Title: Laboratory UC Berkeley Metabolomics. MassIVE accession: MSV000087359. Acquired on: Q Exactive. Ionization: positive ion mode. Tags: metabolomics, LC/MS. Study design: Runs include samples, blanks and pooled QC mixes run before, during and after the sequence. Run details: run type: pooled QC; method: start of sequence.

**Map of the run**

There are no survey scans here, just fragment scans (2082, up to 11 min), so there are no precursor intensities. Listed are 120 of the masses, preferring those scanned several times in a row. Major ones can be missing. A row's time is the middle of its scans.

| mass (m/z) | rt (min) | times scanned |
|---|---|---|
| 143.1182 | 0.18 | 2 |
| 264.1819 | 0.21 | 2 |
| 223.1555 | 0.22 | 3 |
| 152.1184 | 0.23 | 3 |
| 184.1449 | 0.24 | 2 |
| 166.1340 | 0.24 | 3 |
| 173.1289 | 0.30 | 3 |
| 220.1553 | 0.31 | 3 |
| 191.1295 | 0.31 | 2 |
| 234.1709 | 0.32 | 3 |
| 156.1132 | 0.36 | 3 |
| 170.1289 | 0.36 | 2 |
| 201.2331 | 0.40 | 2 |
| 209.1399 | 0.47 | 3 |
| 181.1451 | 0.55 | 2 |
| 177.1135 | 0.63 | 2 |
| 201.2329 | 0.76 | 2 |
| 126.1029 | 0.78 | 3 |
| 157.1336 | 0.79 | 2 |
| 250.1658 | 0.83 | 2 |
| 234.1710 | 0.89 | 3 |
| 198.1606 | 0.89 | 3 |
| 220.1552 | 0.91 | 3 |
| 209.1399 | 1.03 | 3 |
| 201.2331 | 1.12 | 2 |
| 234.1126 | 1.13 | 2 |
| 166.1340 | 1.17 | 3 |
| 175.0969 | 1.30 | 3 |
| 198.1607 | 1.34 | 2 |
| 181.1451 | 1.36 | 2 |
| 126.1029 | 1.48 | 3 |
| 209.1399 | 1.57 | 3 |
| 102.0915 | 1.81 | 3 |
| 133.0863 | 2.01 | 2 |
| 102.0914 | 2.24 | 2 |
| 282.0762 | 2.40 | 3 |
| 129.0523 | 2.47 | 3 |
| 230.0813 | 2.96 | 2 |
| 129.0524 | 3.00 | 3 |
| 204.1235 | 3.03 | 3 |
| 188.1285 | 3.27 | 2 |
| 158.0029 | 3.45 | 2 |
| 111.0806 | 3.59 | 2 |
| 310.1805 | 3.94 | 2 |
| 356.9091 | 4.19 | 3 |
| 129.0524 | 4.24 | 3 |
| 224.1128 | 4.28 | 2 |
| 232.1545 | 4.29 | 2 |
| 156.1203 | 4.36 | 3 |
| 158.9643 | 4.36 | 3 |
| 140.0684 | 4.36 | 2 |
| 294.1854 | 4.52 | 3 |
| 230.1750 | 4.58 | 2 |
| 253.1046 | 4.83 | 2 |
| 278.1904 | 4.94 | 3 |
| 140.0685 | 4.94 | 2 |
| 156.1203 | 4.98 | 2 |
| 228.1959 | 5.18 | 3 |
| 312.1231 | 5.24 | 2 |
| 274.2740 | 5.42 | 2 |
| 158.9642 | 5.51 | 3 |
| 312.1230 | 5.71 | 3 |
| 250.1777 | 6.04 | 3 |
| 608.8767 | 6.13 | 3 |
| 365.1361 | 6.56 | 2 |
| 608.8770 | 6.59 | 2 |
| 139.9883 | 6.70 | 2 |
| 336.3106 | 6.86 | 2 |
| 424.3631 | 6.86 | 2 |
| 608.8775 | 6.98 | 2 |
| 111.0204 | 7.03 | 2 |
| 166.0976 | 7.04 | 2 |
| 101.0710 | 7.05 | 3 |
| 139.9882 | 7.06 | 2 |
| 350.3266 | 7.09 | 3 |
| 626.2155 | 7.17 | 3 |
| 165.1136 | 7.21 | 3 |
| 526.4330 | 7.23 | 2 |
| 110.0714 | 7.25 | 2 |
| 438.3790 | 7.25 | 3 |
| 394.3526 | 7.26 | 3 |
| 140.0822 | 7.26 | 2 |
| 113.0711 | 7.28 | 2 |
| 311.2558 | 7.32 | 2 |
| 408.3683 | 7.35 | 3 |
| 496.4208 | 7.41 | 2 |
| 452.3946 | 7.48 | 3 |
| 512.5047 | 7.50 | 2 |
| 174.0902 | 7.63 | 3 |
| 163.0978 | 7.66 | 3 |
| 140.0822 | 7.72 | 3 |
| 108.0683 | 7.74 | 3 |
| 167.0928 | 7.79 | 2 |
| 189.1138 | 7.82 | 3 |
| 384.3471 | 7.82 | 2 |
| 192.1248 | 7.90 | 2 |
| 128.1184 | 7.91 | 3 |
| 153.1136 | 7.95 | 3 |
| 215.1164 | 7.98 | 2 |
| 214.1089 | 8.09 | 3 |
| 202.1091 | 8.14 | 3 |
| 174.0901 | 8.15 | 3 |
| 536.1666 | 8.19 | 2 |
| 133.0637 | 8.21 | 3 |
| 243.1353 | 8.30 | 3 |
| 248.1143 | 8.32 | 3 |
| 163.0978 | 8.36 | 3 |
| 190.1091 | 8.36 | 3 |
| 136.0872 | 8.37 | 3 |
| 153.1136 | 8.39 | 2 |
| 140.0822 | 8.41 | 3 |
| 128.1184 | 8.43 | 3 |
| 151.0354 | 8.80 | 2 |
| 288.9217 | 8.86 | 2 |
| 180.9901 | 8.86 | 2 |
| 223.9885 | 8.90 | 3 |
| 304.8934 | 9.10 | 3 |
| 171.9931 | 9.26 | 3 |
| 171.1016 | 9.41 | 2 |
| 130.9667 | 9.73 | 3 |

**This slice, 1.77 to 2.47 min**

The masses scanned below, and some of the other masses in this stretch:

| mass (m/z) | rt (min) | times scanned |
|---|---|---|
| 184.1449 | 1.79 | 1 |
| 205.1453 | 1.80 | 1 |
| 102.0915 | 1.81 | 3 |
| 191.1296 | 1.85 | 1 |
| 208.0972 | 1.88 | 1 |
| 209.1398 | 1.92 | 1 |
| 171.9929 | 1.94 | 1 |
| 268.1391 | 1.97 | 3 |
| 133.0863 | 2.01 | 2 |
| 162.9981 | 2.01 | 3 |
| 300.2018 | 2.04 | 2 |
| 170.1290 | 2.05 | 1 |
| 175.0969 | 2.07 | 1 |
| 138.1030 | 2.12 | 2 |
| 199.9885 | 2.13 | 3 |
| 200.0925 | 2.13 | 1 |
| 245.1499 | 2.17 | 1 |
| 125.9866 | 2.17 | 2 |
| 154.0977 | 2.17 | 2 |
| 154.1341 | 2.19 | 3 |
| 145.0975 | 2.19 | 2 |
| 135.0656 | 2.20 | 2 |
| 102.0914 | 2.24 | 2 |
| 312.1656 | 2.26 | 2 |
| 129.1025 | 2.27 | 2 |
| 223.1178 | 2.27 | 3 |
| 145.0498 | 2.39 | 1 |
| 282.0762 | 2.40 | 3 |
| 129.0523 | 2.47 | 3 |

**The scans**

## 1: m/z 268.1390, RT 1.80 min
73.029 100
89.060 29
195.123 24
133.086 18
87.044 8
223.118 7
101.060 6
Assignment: Ion C10H22NO7+, likely [M+NH4]+ of C10H18O7; structure open. Confidence 0.94. Class: Carboxylic acids and derivatives.
Fragment ions:
- 73.029 C3H5O2+ loss of C7H17NO5
- 87.044 C4H7O2+ loss of C6H15NO5
- 89.060 C4H9O2+ loss of C6H13NO5
- 101.060 C5H9O2+ loss of C5H13NO5
- 133.086 C6H13O3+ loss of C4H9NO4
- 195.123 C8H19O5+ loss of C2H3NO2
- 223.118 C9H19O6+ loss of CH3NO
Candidates for C10H18O7 [M+NH4]+, with the chance of each:
- 2-[2-[2-(2-formyloxyethoxy)ethoxy]ethoxy]ethyl formate, O=COCCOCCOCCOCCOC=O, p=0.39
- O=CC(=O)OCCOCCOCCOCCO (in silico), p=0.06
- none of these, p=0.55

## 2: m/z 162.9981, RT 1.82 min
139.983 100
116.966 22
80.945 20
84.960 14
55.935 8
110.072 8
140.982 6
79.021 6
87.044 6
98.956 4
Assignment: Likely inorganic or metal-containing ion. Confidence 0.80.

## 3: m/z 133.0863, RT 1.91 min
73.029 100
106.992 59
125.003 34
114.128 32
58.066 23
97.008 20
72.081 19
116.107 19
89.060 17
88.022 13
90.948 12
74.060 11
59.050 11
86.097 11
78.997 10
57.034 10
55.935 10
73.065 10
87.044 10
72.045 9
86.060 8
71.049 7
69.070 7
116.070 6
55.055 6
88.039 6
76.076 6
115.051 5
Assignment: Low-mass fragments fit 89.060 C4H9O2+, 88.039 C3H6NO2+, 87.044 C4H7O2+, 86.060 C4H8NO+, 76.076 C3H10NO+, 74.060 C3H8NO+, 73.065 C4H9O+, 73.029 C3H5O2+, 72.081 C4H10N+, 72.045 C3H6NO+, 71.049 C4H7O+, 69.070 C5H9+, 59.050 C3H7O+, 58.066 C3H8N+, 57.034 C3H5O+, 55.055 C4H7+. Often a marker: 89.060 (polyethylene glycol unit); isomers are possible.

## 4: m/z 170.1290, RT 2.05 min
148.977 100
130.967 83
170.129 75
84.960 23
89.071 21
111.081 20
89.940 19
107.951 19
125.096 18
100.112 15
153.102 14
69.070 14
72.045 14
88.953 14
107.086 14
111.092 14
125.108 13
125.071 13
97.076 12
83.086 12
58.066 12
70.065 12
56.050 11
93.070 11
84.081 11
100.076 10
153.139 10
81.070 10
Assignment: The ion is C8H16N3O+. This ion alone may not settle the call.

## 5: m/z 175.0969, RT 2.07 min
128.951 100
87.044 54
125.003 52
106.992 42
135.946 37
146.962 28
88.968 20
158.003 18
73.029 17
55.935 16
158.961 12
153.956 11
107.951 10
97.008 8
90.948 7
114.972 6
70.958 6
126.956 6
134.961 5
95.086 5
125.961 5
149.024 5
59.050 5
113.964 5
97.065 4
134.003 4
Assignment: Ion formula probably C8H15O4+. This spectrum alone may not be enough to confirm it. Some main peaks are unassigned, so the spectrum may be mixed.

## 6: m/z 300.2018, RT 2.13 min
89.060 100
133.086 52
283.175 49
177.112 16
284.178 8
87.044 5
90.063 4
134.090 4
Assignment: Likely Hexaethylene glycol, OCCOCCOCCOCCOCCOCCO (C12H26O7, [M+NH4]+). Confidence 0.81. Class: Organooxygen compounds.
Fragment ions:
- 87.044 C4H7O2+
- 89.060 C4H9O2+ (piece *CCOCCO)
- 133.086 C6H13O3+ (piece *CCOCCOCCO)
- 283.175 C12H27O7+ loss of NH3
Candidates for C12H26O7 [M+NH4]+, with the chance of each:
- Hexaethylene glycol, OCCOCCOCCOCCOCCOCCO, p=0.81
- none of these, p=0.19

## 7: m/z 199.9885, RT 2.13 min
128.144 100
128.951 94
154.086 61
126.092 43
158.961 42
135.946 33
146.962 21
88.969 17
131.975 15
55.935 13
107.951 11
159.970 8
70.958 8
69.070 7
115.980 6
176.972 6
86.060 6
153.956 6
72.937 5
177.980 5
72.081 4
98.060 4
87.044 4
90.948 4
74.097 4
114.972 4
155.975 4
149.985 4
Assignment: Likely inorganic or metal-containing ion. Confidence 0.80.

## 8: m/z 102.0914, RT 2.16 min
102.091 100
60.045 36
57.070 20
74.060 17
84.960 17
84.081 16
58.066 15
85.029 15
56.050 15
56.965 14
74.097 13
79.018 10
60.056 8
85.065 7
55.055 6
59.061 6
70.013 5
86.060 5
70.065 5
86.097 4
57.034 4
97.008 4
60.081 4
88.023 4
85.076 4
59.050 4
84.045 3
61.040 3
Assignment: The ion is C5H12NO+. Confidence 1.00.
Fragment ions:
- 55.055 C4H7+ loss of CH5NO
- 56.050 C3H6N+ loss of C2H6O
- 57.034 C3H5O+ loss of C2H7N
- 57.070 C4H9+ loss of CH3NO
- 58.066 C3H8N+ loss of C2H4O
- 59.050 C3H7O+ loss of C2H5N
- 60.045 C2H6NO+ loss of C3H6
- 60.081 C3H10N+ loss of C2H2O
- 70.065 C4H8N+ loss of CH4O
- 74.060 C3H8NO+ loss of C2H4
- 74.097 C4H12N+ loss of CO
- 84.081 C5H10N+ loss of H2O
- 85.065 C5H9O+ loss of NH3
- 86.060 C4H8NO+ loss of CH4
- 102.091 C5H12NO+ precursor

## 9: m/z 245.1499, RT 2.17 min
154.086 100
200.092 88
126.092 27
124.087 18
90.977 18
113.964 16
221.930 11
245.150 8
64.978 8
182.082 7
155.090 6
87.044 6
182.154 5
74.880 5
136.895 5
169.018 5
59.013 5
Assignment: The ion is C11H21N2O4+. Confidence 0.99.
Fragment ions:
- 59.013 C2H3O2+ loss of C9H18N2O2
- 87.044 C4H7O2+ loss of C7H14N2O2
- 126.092 C7H12NO+ loss of C4H9NO3
- 154.086 C8H12NO2+ loss of C3H9NO2
- 182.082 C9H12NO3+
- 200.092 C9H14NO4+ loss of C2H7N
- 245.150 C11H21N2O4+ precursor

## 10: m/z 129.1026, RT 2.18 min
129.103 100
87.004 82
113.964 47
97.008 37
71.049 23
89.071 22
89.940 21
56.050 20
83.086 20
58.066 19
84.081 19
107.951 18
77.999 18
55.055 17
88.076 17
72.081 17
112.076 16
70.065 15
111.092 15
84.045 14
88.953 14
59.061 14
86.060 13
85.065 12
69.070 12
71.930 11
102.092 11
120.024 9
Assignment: Ion C6H13N2O+, likely [M+H]+ of C6H12N2O; structure open. Confidence 0.77.
Fragment ions:
- 55.055 C4H7+ loss of C2H6N2O
- 56.050 C3H6N+ loss of C3H7NO
- 58.066 C3H8N+ loss of C3H5NO
- 59.061 C2H7N2+ loss of C4H6O
- 69.070 C5H9+ loss of CH4N2O
- 70.065 C4H8N+ loss of C2H5NO
- 71.049 C4H7O+ loss of C2H6N2
- 72.081 C4H10N+ loss of C2H3NO
- 84.045 C4H6NO+ loss of C2H7N
- 84.081 C5H10N+ loss of CH3NO
- 85.065 C5H9O+ loss of CH4N2
- 86.060 C4H8NO+ loss of C2H5N
- 88.076 C4H10NO+ loss of C2H3N
- 89.071 C3H9N2O+ loss of C3H4
- 102.092 C5H12NO+ loss of HCN
- 111.092 C6H11N2+ loss of H2O
- 112.076 C6H10NO+ loss of NH3
- 129.103 C6H13N2O+ precursor

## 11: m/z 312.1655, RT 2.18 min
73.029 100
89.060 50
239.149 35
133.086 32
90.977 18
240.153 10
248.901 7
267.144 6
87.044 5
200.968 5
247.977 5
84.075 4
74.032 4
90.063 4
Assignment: Ion C12H26NO8+, likely [M+NH4]+ of C12H22O8; structure open. Confidence 0.74. Class: Carboxylic acids and derivatives.
Fragment ions:
- 73.029 C3H5O2+
- 87.044 C4H7O2+
- 89.060 C4H9O2+
- 133.086 C6H13O3+ loss of C6H13NO5
- 239.149 C10H23O6+ loss of C2H3NO2
- 267.144 C11H23O7+ loss of CH3NO
Candidates for C12H22O8 [M+NH4]+, with the chance of each:
- O=COCCOCCOCCOCCOCCOC=O (in silico), p=0.18
- none of these, p=0.82

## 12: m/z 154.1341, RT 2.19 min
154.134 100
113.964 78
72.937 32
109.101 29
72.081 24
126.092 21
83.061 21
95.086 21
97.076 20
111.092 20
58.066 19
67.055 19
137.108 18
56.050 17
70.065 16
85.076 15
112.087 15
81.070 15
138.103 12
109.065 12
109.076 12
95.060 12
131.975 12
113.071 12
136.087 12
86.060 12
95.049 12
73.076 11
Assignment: Ion formula probably C8H16N3+. Confidence 0.65.
Fragment ions:
- 56.050 C3H6N+ loss of C5H10N2
- 58.066 C3H8N+ loss of C5H8N2
- 67.055 C5H7+ loss of C3H9N3
- 70.065 C4H8N+ loss of C4H8N2
- 72.081 C4H10N+ loss of C4H6N2
- 73.076 C3H9N2+ loss of C5H7N
- 81.070 C6H9+ loss of C2H7N3
- 83.061 C4H7N2+ loss of C4H9N
- 85.076 C4H9N2+ loss of C4H7N
- 95.060 C5H7N2+ loss of C3H9N
- 95.086 C7H11+ loss of CH5N3
- 97.076 C5H9N2+ loss of C3H7N
- 109.076 C6H9N2+ loss of C2H7N
- 111.092 C6H11N2+ loss of C2H5N
- 112.087 C5H10N3+ loss of C3H6
- 137.108 C8H13N2+ loss of NH3
- 138.103 C7H12N3+ loss of CH4
- 154.134 C8H16N3+ precursor

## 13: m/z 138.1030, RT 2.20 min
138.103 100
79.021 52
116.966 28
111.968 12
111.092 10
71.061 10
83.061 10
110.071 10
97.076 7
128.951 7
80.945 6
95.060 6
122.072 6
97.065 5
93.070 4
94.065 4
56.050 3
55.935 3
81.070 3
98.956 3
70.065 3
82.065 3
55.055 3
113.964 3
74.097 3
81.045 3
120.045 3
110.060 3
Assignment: Ion formula probably C7H12N3+. This spectrum alone may not be enough to confirm it.

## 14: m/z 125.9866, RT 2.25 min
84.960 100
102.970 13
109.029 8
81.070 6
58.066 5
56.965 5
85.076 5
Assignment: Likely calcium adduct ion: CaC3H4NO2+. Confidence 0.65.

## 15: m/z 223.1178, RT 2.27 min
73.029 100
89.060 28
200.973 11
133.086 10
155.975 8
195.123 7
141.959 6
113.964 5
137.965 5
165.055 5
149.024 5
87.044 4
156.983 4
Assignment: Likely 2-[2-[2-(2-hydroxyethoxy)ethoxy]ethoxy]ethyl formate, O=COCCOCCOCCOCCO (C9H18O6, [M+H]+). Confidence 0.73. Class: Carboxylic acids and derivatives.
Fragment ions:
- 73.029 C3H5O2+ loss of C6H14O4
- 87.044 C4H7O2+ loss of C5H12O4
- 89.060 C4H9O2+ (piece *CCOCCO)
- 133.086 C6H13O3+ (piece *CCOCCOCCO)
- 195.123 C8H19O5+ loss of CO
Candidates for C9H18O6 [M+H]+, with the chance of each:
- 2-[2-[2-(2-hydroxyethoxy)ethoxy]ethoxy]ethyl formate, O=COCCOCCOCCOCCO, p=0.73
- none of these, p=0.27

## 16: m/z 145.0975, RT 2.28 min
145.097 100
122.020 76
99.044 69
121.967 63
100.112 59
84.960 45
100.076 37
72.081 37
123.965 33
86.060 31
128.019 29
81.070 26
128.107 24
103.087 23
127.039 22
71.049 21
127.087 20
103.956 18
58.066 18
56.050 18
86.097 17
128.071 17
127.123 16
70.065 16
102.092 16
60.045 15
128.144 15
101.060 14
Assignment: Ion formula probably C6H13N2O2+.

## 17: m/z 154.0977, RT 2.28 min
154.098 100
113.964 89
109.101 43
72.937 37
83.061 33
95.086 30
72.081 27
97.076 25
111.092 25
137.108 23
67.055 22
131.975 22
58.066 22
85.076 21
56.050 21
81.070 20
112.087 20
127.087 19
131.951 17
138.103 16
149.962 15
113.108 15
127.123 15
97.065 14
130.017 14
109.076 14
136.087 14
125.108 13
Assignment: Ion C7H12N3O+, likely [M+H]+ of C7H11N3O; structure open.

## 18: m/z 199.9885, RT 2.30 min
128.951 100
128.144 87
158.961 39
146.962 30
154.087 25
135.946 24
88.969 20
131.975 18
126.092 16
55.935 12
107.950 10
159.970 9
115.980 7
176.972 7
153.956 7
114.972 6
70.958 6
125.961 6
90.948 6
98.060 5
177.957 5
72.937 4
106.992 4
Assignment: Likely inorganic or metal-containing ion. Confidence 0.80.

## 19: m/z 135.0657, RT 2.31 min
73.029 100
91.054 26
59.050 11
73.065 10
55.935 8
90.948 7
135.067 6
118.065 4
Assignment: Ion C5H11O4+, likely [M+H]+ of C5H10O4; structure open. Confidence 0.88.
Fragment ions:
- 59.050 C3H7O+ loss of C2H4O3
- 73.029 C3H5O2+ loss of C2H6O2
- 73.065 C4H9O+ loss of CH2O3
- 135.067 C5H11O4+ precursor

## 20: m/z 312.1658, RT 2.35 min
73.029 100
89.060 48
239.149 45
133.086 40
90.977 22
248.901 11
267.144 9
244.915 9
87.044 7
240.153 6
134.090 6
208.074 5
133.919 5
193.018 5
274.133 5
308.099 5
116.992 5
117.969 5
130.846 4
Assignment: Ion C12H26NO8+, likely [M+NH4]+ of C12H22O8; structure open. Confidence 0.73. Class: Carboxylic acids and derivatives.
Fragment ions:
- 73.029 C3H5O2+
- 87.044 C4H7O2+
- 89.060 C4H9O2+
- 133.086 C6H13O3+ loss of C6H13NO5
- 239.149 C10H23O6+ loss of C2H3NO2
- 267.144 C11H23O7+ loss of CH3NO
Candidates for C12H22O8 [M+NH4]+, with the chance of each:
- O=COCCOCCOCCOCCOCCOC=O (in silico), p=0.18
- none of these, p=0.82

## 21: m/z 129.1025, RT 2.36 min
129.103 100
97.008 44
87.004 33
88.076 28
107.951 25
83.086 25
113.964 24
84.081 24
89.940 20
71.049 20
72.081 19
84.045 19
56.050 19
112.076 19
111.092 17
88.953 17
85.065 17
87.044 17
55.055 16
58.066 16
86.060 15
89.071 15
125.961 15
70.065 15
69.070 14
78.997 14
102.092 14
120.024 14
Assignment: Ion formula probably C6H13N2O+. Confidence 0.84.
Fragment ions:
- 55.055 C4H7+ loss of C2H6N2O
- 56.050 C3H6N+ loss of C3H7NO
- 58.066 C3H8N+ loss of C3H5NO
- 69.070 C5H9+ loss of CH4N2O
- 70.065 C4H8N+ loss of C2H5NO
- 71.049 C4H7O+ loss of C2H6N2
- 72.081 C4H10N+ loss of C2H3NO
- 84.045 C4H6NO+ loss of C2H7N
- 84.081 C5H10N+ loss of CH3NO
- 85.065 C5H9O+ loss of CH4N2
- 86.060 C4H8NO+ loss of C2H5N
- 88.076 C4H10NO+ loss of C2H3N
- 89.071 C3H9N2O+ loss of C3H4
- 102.092 C5H12NO+ loss of HCN
- 111.092 C6H11N2+ loss of H2O
- 112.076 C6H10NO+ loss of NH3
- 129.103 C6H13N2O+ precursor

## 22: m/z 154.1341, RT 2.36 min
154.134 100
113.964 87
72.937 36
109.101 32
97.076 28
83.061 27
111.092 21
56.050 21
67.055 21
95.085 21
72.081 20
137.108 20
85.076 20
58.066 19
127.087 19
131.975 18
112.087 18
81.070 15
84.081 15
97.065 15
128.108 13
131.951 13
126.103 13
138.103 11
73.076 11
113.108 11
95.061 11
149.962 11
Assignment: Ion formula probably C8H16N3+. Confidence 0.65.
Fragment ions:
- 56.050 C3H6N+ loss of C5H10N2
- 58.066 C3H8N+ loss of C5H8N2
- 67.055 C5H7+ loss of C3H9N3
- 72.081 C4H10N+ loss of C4H6N2
- 73.076 C3H9N2+ loss of C5H7N
- 81.070 C6H9+ loss of C2H7N3
- 83.061 C4H7N2+ loss of C4H9N
- 84.081 C5H10N+ loss of C3H6N2
- 85.076 C4H9N2+ loss of C4H7N
- 95.061 C5H7N2+ loss of C3H9N
- 95.085 C7H11+ loss of CH5N3
- 97.076 C5H9N2+ loss of C3H7N
- 111.092 C6H11N2+ loss of C2H5N
- 112.087 C5H10N3+ loss of C3H6
- 113.108 C6H13N2+ loss of C2H3N
- 126.103 C6H12N3+ loss of C2H4
- 137.108 C8H13N2+ loss of NH3
- 138.103 C7H12N3+ loss of CH4
- 154.134 C8H16N3+ precursor

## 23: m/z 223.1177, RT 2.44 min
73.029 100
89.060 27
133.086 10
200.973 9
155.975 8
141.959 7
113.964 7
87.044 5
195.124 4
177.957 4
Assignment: Likely 2-[2-[2-(2-hydroxyethoxy)ethoxy]ethoxy]ethyl formate, O=COCCOCCOCCOCCO (C9H18O6, [M+H]+). Confidence 0.70.
Fragment ions:
- 73.029 C3H5O2+ loss of C6H14O4
- 87.044 C4H7O2+ loss of C5H12O4
- 89.060 C4H9O2+ (piece *CCOCCO)
- 133.086 C6H13O3+ (piece *CCOCCOCCO)
- 195.124 C8H19O5+ loss of CO
Candidates for C9H18O6 [M+H]+, with the chance of each:
- 2-[2-[2-(2-hydroxyethoxy)ethoxy]ethoxy]ethyl formate, O=COCCOCCOCCOCCO, p=0.70
- none of these, p=0.30

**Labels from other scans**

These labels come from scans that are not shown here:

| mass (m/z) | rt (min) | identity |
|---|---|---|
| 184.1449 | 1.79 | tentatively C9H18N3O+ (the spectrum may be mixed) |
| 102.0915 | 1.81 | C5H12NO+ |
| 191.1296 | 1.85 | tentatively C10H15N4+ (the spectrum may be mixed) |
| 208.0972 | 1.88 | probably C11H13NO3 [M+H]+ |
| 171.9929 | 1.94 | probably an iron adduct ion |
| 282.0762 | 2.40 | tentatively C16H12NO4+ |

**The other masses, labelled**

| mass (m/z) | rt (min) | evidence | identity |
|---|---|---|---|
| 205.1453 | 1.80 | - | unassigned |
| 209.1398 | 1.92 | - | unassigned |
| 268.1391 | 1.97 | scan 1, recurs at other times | probably C10H18O7 [M+NH4]+ (perhaps background, or a peak's tail) |
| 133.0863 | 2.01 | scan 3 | unassigned |
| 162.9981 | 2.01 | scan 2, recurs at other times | probably an inorganic or metal-containing ion (perhaps background, or a peak's tail) |
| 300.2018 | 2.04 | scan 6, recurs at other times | likely Hexaethylene glycol, C12H26O7 [M+NH4]+, usually a lab contaminant (perhaps background, or a peak's tail) |
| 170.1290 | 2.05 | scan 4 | probably C8H16N3O+ |
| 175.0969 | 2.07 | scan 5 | tentatively C8H15O4+ (the spectrum may be mixed) |
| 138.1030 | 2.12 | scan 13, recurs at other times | tentatively C7H12N3+ (perhaps background, or a peak's tail) |
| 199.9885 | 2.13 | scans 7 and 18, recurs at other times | probably an inorganic or metal-containing ion (perhaps background, or a peak's tail) |
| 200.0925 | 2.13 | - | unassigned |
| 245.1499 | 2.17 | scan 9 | C11H21N2O4+ |
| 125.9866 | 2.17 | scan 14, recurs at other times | probably a calcium adduct ion (perhaps background, or a peak's tail) |
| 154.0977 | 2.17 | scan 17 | probably C7H11N3O [M+H]+ |
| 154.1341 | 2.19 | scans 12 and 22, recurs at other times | tentatively C8H16N3+ (perhaps background, or a peak's tail) |
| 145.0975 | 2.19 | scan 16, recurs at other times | tentatively C6H13N2O2+ (perhaps background, or a peak's tail) |
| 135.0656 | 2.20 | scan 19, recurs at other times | probably C5H10O4 [M+H]+ (perhaps background, or a peak's tail) |
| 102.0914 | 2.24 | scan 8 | C5H12NO+ |
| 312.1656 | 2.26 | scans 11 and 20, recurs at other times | probably C12H22O8 [M+NH4]+ (perhaps background, or a peak's tail) |
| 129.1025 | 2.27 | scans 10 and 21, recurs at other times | probably C6H12N2O [M+H]+ (perhaps background, or a peak's tail) |
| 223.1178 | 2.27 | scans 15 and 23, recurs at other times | likely 2-[2-[2-(2-hydroxyethoxy)ethoxy]ethoxy]ethyl formate, C9H18O6 [M+H]+, usually a lab contaminant (perhaps background, or a peak's tail) |
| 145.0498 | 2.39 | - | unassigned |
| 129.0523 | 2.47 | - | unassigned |